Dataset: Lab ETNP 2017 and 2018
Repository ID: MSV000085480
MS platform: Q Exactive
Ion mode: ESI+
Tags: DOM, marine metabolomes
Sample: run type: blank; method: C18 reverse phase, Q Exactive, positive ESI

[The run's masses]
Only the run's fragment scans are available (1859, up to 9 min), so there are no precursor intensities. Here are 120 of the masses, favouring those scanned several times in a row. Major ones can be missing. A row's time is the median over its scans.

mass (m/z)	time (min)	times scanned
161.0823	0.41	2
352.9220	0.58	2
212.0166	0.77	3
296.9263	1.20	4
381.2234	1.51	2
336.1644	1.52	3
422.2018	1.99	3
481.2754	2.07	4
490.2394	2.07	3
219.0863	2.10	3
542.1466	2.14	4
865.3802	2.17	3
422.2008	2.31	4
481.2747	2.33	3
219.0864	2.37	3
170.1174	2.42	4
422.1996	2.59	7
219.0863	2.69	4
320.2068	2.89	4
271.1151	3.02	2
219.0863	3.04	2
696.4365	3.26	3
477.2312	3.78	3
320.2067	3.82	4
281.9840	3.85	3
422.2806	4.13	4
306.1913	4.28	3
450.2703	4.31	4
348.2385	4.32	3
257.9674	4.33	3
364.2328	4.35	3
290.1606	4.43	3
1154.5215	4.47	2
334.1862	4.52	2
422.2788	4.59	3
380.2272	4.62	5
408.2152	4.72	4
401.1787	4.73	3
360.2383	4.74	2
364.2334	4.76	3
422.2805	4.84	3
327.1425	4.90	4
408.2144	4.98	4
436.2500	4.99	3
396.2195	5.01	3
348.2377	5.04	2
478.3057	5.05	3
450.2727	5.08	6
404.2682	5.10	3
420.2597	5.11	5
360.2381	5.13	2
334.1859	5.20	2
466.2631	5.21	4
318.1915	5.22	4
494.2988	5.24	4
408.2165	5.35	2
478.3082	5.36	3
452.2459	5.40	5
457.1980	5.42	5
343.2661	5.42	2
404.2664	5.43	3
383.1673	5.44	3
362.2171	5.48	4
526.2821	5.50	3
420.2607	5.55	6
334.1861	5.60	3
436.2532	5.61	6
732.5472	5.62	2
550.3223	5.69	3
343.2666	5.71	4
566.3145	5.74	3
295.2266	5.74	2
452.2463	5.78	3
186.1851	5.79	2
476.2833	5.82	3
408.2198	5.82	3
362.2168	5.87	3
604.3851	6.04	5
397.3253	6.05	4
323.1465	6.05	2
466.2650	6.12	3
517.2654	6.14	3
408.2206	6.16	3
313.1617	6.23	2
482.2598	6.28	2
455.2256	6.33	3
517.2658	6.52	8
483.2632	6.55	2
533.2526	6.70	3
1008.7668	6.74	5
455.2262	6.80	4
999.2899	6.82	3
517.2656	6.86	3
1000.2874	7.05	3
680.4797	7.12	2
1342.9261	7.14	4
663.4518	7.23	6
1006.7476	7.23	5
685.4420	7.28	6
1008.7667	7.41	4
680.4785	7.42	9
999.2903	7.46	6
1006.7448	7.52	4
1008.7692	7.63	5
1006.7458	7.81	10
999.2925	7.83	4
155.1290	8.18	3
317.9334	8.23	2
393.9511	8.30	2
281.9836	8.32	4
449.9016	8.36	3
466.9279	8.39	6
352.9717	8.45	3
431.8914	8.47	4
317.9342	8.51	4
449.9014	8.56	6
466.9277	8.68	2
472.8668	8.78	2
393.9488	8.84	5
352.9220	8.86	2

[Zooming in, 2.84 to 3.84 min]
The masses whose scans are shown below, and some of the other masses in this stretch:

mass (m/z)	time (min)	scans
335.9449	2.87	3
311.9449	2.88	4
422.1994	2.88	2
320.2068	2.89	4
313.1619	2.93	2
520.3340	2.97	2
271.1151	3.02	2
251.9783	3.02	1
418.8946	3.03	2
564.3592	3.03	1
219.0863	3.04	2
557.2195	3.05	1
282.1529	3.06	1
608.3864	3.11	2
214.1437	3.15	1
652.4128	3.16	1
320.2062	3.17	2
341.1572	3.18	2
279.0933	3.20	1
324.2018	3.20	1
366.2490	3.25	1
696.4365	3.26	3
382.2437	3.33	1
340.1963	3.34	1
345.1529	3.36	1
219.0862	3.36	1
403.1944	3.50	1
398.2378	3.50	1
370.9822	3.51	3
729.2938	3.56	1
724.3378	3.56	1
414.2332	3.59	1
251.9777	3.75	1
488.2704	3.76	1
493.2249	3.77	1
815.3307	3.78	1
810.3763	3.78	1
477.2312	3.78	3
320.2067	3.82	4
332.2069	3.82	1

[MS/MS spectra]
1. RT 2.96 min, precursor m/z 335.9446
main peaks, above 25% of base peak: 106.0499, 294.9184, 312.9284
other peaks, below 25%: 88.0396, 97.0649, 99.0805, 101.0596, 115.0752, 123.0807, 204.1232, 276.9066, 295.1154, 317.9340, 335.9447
Likely inorganic or metal-containing ion. (p = 0.80)

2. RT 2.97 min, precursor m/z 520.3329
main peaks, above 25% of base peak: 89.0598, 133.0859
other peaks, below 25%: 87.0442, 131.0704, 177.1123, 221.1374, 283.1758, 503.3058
Assigned ions: 177.1123 C8H17O4+, 133.0859 C6H13O3+, 89.0598 C4H9O2+. [M+NH4]+ of undecaethylene glycol (C22H46O12); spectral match. OCCOCCOCCOCCOCCOCCOCCOCCOCCOCCOCCO

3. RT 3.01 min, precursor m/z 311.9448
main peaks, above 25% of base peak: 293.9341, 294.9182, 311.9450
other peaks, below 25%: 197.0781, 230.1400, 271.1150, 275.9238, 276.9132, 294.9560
Likely inorganic or metal-containing ion. (p = 0.80)

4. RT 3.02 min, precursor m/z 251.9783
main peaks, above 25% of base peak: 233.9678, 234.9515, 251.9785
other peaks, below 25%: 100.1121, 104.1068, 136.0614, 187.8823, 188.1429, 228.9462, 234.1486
Likely inorganic or metal-containing ion. (p = 0.80)

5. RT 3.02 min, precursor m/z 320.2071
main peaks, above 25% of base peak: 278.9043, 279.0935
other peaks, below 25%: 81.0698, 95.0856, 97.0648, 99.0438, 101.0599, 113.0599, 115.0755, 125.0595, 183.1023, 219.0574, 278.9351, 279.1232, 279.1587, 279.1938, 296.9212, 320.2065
Tentative composition C15H30NO6+. A better scan would help confirm this. Some main peaks are unassigned, so the spectrum may be mixed.

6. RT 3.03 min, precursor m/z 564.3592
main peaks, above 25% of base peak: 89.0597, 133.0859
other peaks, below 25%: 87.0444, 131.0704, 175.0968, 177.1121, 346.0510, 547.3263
Fragment formulas: 177.1121 C8H17O4+, 133.0859 C6H13O3+, 89.0597 C4H9O2+. [M+NH4]+ of dodecaethylene glycol (C24H50O13); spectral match. OCCOCCOCCOCCOCCOCCOCCOCCOCCOCCOCCOCCO

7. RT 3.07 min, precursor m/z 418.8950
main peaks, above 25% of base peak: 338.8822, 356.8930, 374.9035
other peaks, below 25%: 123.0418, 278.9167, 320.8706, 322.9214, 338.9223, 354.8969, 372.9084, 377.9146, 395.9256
Likely inorganic or metal-containing ion. (p = 0.80)

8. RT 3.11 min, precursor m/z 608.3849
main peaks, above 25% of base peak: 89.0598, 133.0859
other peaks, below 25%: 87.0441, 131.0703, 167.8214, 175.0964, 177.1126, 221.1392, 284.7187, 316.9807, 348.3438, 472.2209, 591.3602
Assigned product ions: 221.1392 C10H21O5+, 177.1126 C8H17O4+, 133.0859 C6H13O3+, 89.0598 C4H9O2+, 87.0441 C4H7O2+. Level 3: C26H54O14 | [M+NH4]+ | HO-PEG13-OH or isomer | OCCOCCOCCOCCOCCOCCOCCOCCOCCOCCOCCOCCOCCO

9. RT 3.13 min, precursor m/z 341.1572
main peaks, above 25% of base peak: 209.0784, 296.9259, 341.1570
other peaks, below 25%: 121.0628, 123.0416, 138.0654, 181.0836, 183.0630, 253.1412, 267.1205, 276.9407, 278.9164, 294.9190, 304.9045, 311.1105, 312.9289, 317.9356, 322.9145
Fragment formulas: 209.0784 C9H14NaO4+, 183.0630 C7H12NaO4+, 181.0836 C8H14NaO3+, 123.0416 C5H8NaO2+. Tentative composition C15H26NaO7+. (p = 0.51)

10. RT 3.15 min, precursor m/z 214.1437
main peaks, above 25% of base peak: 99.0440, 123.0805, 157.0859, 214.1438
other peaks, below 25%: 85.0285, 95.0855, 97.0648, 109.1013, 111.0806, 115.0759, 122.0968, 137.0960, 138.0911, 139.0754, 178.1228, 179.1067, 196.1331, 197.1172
Fragment formulas: 157.0859 C8H13O3+, 99.0440 C5H7O2+. Ion formula C11H20NO3+; adduct and structure open. (p = 0.99)

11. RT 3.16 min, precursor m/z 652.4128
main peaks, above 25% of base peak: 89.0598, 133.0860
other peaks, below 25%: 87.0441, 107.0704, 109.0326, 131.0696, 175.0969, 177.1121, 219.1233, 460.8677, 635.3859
Assigned ions: 177.1121 C8H17O4+, 133.0860 C6H13O3+, 89.0598 C4H9O2+, 87.0441 C4H7O2+. Formula C28H58O15, ion [M+NH4]+. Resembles HO-PEG14-OH (OCCOCCOCCOCCOCCOCCOCCOCCOCCOCCOCCOCCOCCOCCO) but not peak for peak; possibly an isomer.

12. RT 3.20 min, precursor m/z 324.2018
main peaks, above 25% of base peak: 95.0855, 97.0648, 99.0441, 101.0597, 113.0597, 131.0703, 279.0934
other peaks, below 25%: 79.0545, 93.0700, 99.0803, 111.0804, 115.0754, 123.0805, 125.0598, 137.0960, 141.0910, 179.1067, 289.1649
Fragments: 131.0703 C6H11O3+, 113.0597 C6H9O2+, 101.0597 C5H9O2+, 99.0441 C5H7O2+, 97.0648 C6H9O+, 95.0855 C7H11+. Ion C14H30NO7+, likely [M+NH4]+ of C14H26O7; structure open. (p = 0.89)

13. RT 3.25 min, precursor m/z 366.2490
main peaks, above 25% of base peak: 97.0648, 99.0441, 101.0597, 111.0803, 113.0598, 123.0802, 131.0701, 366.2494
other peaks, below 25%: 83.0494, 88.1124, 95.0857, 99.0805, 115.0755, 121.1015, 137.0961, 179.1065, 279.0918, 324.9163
Assigned ions: 113.0598 C6H9O2+, 101.0597 C5H9O2+, 97.0648 C6H9O+. Ion C17H36NO7+, likely [M+NH4]+ of C17H32O7; structure open. (p = 0.84)

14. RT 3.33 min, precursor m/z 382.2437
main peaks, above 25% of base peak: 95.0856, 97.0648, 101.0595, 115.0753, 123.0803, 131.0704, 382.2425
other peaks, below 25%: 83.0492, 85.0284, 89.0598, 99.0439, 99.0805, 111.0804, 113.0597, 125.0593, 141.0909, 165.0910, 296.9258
Ion C17H36NO8+, likely [M+NH4]+ of C17H32O8; structure open. (p = 0.77)

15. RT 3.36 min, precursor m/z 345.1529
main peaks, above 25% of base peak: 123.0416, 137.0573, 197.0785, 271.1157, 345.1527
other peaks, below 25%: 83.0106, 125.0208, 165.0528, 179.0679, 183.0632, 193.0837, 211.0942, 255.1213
Assigned ions: 197.0785 C8H14NaO4+, 123.0416 C5H8NaO2+. Ion C14H26NaO8+, likely [M+Na]+ of C14H26O8; structure open. (p = 0.75)

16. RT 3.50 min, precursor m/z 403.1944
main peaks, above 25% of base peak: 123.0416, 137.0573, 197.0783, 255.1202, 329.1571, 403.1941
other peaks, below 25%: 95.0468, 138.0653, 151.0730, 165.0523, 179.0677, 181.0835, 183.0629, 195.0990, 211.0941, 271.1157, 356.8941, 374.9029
Peaks explained: 329.1571 C14H26NaO7+, 255.1202 C11H20NaO5+, 197.0783 C8H14NaO4+, 183.0629 C7H12NaO4+, 137.0573 C6H10NaO2+, 123.0416 C5H8NaO2+. Ion C17H32NaO9+, likely [M+Na]+ of C17H32O9; structure open. (p = 0.77)

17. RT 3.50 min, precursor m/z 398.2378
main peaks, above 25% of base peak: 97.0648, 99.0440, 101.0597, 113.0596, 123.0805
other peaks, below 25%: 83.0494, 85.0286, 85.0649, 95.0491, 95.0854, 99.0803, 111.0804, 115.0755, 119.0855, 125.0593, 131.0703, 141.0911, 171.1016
Ion C17H36NO9+, likely [M+NH4]+ of C17H32O9; structure open. Another ion of the same compound would help confirm this. (p = 0.71)

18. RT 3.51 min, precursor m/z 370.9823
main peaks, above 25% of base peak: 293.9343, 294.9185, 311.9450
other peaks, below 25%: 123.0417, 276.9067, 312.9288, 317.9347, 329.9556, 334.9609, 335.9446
Likely inorganic or metal-containing ion. (p = 0.80)

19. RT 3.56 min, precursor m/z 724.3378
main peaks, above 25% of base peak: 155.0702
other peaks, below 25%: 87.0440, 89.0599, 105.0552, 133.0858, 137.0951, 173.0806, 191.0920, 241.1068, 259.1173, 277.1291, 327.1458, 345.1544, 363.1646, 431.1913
Assigned ions: 259.1173 C12H19O6+, 173.0806 C8H13O4+, 155.0702 C8H11O3+. Ion C32H54NO17+, likely [M+NH4]+ of C32H50O17; structure open. (p = 1.00).
Possible structures for C32H50O17 [M+NH4]+ (probability): CC(O)CC(=O)OC(C)CC(=O)OC(C)CC(=O)OC(C)CC(=O)OC(C)CC(=O)OC(C)CC(=O)OC(C)CC(=O)OC(C)CC(=O)O (in silico) 24% | something else 76%

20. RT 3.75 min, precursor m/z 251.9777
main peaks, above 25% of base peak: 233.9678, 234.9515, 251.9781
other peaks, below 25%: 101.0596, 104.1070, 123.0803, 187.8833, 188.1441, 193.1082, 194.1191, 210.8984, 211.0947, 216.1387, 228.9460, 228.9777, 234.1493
Likely inorganic or metal-containing ion. (p = 0.80)

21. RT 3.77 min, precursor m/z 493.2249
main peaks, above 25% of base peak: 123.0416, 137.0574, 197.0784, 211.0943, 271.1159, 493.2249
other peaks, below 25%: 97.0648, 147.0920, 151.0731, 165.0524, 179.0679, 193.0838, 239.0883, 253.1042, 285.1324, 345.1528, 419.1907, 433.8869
Ion C20H38NaO12+, likely [M+Na]+ of C20H38O12; structure open. Another ion of the same compound would help confirm this. (p = 0.73)

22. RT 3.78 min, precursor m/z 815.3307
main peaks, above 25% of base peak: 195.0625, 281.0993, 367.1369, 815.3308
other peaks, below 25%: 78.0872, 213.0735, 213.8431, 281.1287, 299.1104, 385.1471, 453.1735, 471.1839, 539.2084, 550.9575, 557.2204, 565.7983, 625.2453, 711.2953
Fragment formulas: 281.0993 C12H18NaO6+, 195.0625 C8H12NaO4+. Ion C36H56NaO19+, likely [M+Na]+ of C36H56O19; structure open. (p = 0.97). Likely class: Carboxylic acids and derivatives.
Possible structures for C36H56O19 [M+Na]+ (probability): CC(O)CC(=O)OC(C)CC(=O)OC(C)CC(=O)OC(C)CC(=O)OC(C)CC(=O)OC(C)CC(=O)OC(C)CC(=O)OC(C)CC(=O)OC(C)CC(=O)O 61% | something else 39%

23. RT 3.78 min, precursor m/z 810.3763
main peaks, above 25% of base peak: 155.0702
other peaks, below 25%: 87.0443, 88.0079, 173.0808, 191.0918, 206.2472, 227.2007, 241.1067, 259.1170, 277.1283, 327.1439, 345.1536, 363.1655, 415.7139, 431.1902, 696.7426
Comes out with scan 22, and together they fit one molecule, C36H56O19, as [M+Na]+ there and [M+NH4]+ here. That would make the ion C36H60NO19+.
Possible structures for C36H56O19 [M+NH4]+ (probability): CC(O)CC(=O)OC(C)CC(=O)OC(C)CC(=O)OC(C)CC(=O)OC(C)CC(=O)OC(C)CC(=O)OC(C)CC(=O)OC(C)CC(=O)OC(C)CC(=O)O 53% | something else 47%

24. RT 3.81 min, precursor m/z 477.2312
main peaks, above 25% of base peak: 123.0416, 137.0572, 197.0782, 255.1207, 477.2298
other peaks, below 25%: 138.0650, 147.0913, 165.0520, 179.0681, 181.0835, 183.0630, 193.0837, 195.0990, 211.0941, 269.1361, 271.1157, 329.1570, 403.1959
Assigned ions: 269.1361 C12H22NaO5+, 255.1207 C11H20NaO5+, 211.0941 C9H16NaO4+, 197.0782 C8H14NaO4+, 137.0572 C6H10NaO2+, 123.0416 C5H8NaO2+. Tentative composition C20H38NaO11+. (p = 0.56)

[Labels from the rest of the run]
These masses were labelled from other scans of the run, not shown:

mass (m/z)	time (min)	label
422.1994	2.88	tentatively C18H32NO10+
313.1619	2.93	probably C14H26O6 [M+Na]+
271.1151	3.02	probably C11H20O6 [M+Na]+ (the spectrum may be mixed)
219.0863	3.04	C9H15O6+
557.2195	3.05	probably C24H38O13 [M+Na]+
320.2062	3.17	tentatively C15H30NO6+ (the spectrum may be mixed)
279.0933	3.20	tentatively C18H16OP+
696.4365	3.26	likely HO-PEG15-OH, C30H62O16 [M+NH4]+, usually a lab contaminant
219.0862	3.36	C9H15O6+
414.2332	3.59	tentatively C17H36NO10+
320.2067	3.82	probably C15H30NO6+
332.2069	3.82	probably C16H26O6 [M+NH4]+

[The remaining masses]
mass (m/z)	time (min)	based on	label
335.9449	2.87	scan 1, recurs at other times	probably an inorganic or metal-containing ion (perhaps background, or a peak's tail)
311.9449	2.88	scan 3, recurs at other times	probably an inorganic or metal-containing ion (perhaps background, or a peak's tail)
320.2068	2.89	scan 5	tentatively C15H30NO6+ (the spectrum may be mixed)
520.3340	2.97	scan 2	putatively undecaethylene glycol, C22H46O12 [M+NH4]+, usually a lab contaminant
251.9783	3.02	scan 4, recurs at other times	probably an inorganic or metal-containing ion (perhaps background, or a peak's tail)
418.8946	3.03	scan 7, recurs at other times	probably an inorganic or metal-containing ion (perhaps background, or a peak's tail)
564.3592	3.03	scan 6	putatively dodecaethylene glycol, C24H50O13 [M+NH4]+, usually a lab contaminant
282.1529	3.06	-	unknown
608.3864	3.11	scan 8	tentatively HO-PEG13-OH or an isomer, C26H54O14 [M+NH4]+, usually a lab contaminant
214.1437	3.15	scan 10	C11H20NO3+
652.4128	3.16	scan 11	tentatively HO-PEG14-OH or an isomer, C28H58O15 [M+NH4]+, usually a lab contaminant
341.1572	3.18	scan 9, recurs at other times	tentatively C15H26NaO7+ (perhaps background, or a peak's tail)
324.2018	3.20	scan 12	probably C14H26O7 [M+NH4]+
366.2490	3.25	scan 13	probably C17H32O7 [M+NH4]+
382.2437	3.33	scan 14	probably C17H32O8 [M+NH4]+
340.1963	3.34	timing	probably [M+NH4]+ of the molecule that gives 345.1529 (C14H26O8)
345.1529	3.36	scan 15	probably C14H26O8 [M+Na]+
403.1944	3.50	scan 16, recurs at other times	probably C17H32O9 [M+Na]+ (perhaps background, or a peak's tail)
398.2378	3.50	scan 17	probably C17H32O9 [M+NH4]+
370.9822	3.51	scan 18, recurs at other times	probably an inorganic or metal-containing ion (perhaps background, or a peak's tail)
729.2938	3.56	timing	probably [M+Na]+ of the molecule that gives 724.3378 (C32H50O17)
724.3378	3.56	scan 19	probably C32H50O17 [M+NH4]+
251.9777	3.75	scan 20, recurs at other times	probably an inorganic or metal-containing ion (perhaps background, or a peak's tail)
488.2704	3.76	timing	probably [M+NH4]+ of the molecule that gives 493.2249 (C20H38O12)
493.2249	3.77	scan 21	probably C20H38O12 [M+Na]+
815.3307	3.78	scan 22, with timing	probably [M+Na]+ of the molecule that gives 810.3763 (C36H56O19)
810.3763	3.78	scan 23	probably C36H56O19 [M+NH4]+
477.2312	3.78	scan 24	tentatively C20H38NaO11+

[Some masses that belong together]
- At 3.36 min, 2 masses probably come from one molecule, C14H26O8: 345.1529 [M+Na]+ and 340.1963 [M+NH4]+.
- At 3.56 min, 2 masses probably come from one molecule, C32H50O17: 724.3378 [M+NH4]+ and 729.2938 [M+Na]+.
- At 3.77 min, 2 masses probably come from one molecule, C20H38O12: 493.2249 [M+Na]+ and 488.2704 [M+NH4]+.
- At 3.78 min, 2 masses probably come from one molecule, C36H56O19: 810.3763 [M+NH4]+ and 815.3307 [M+Na]+.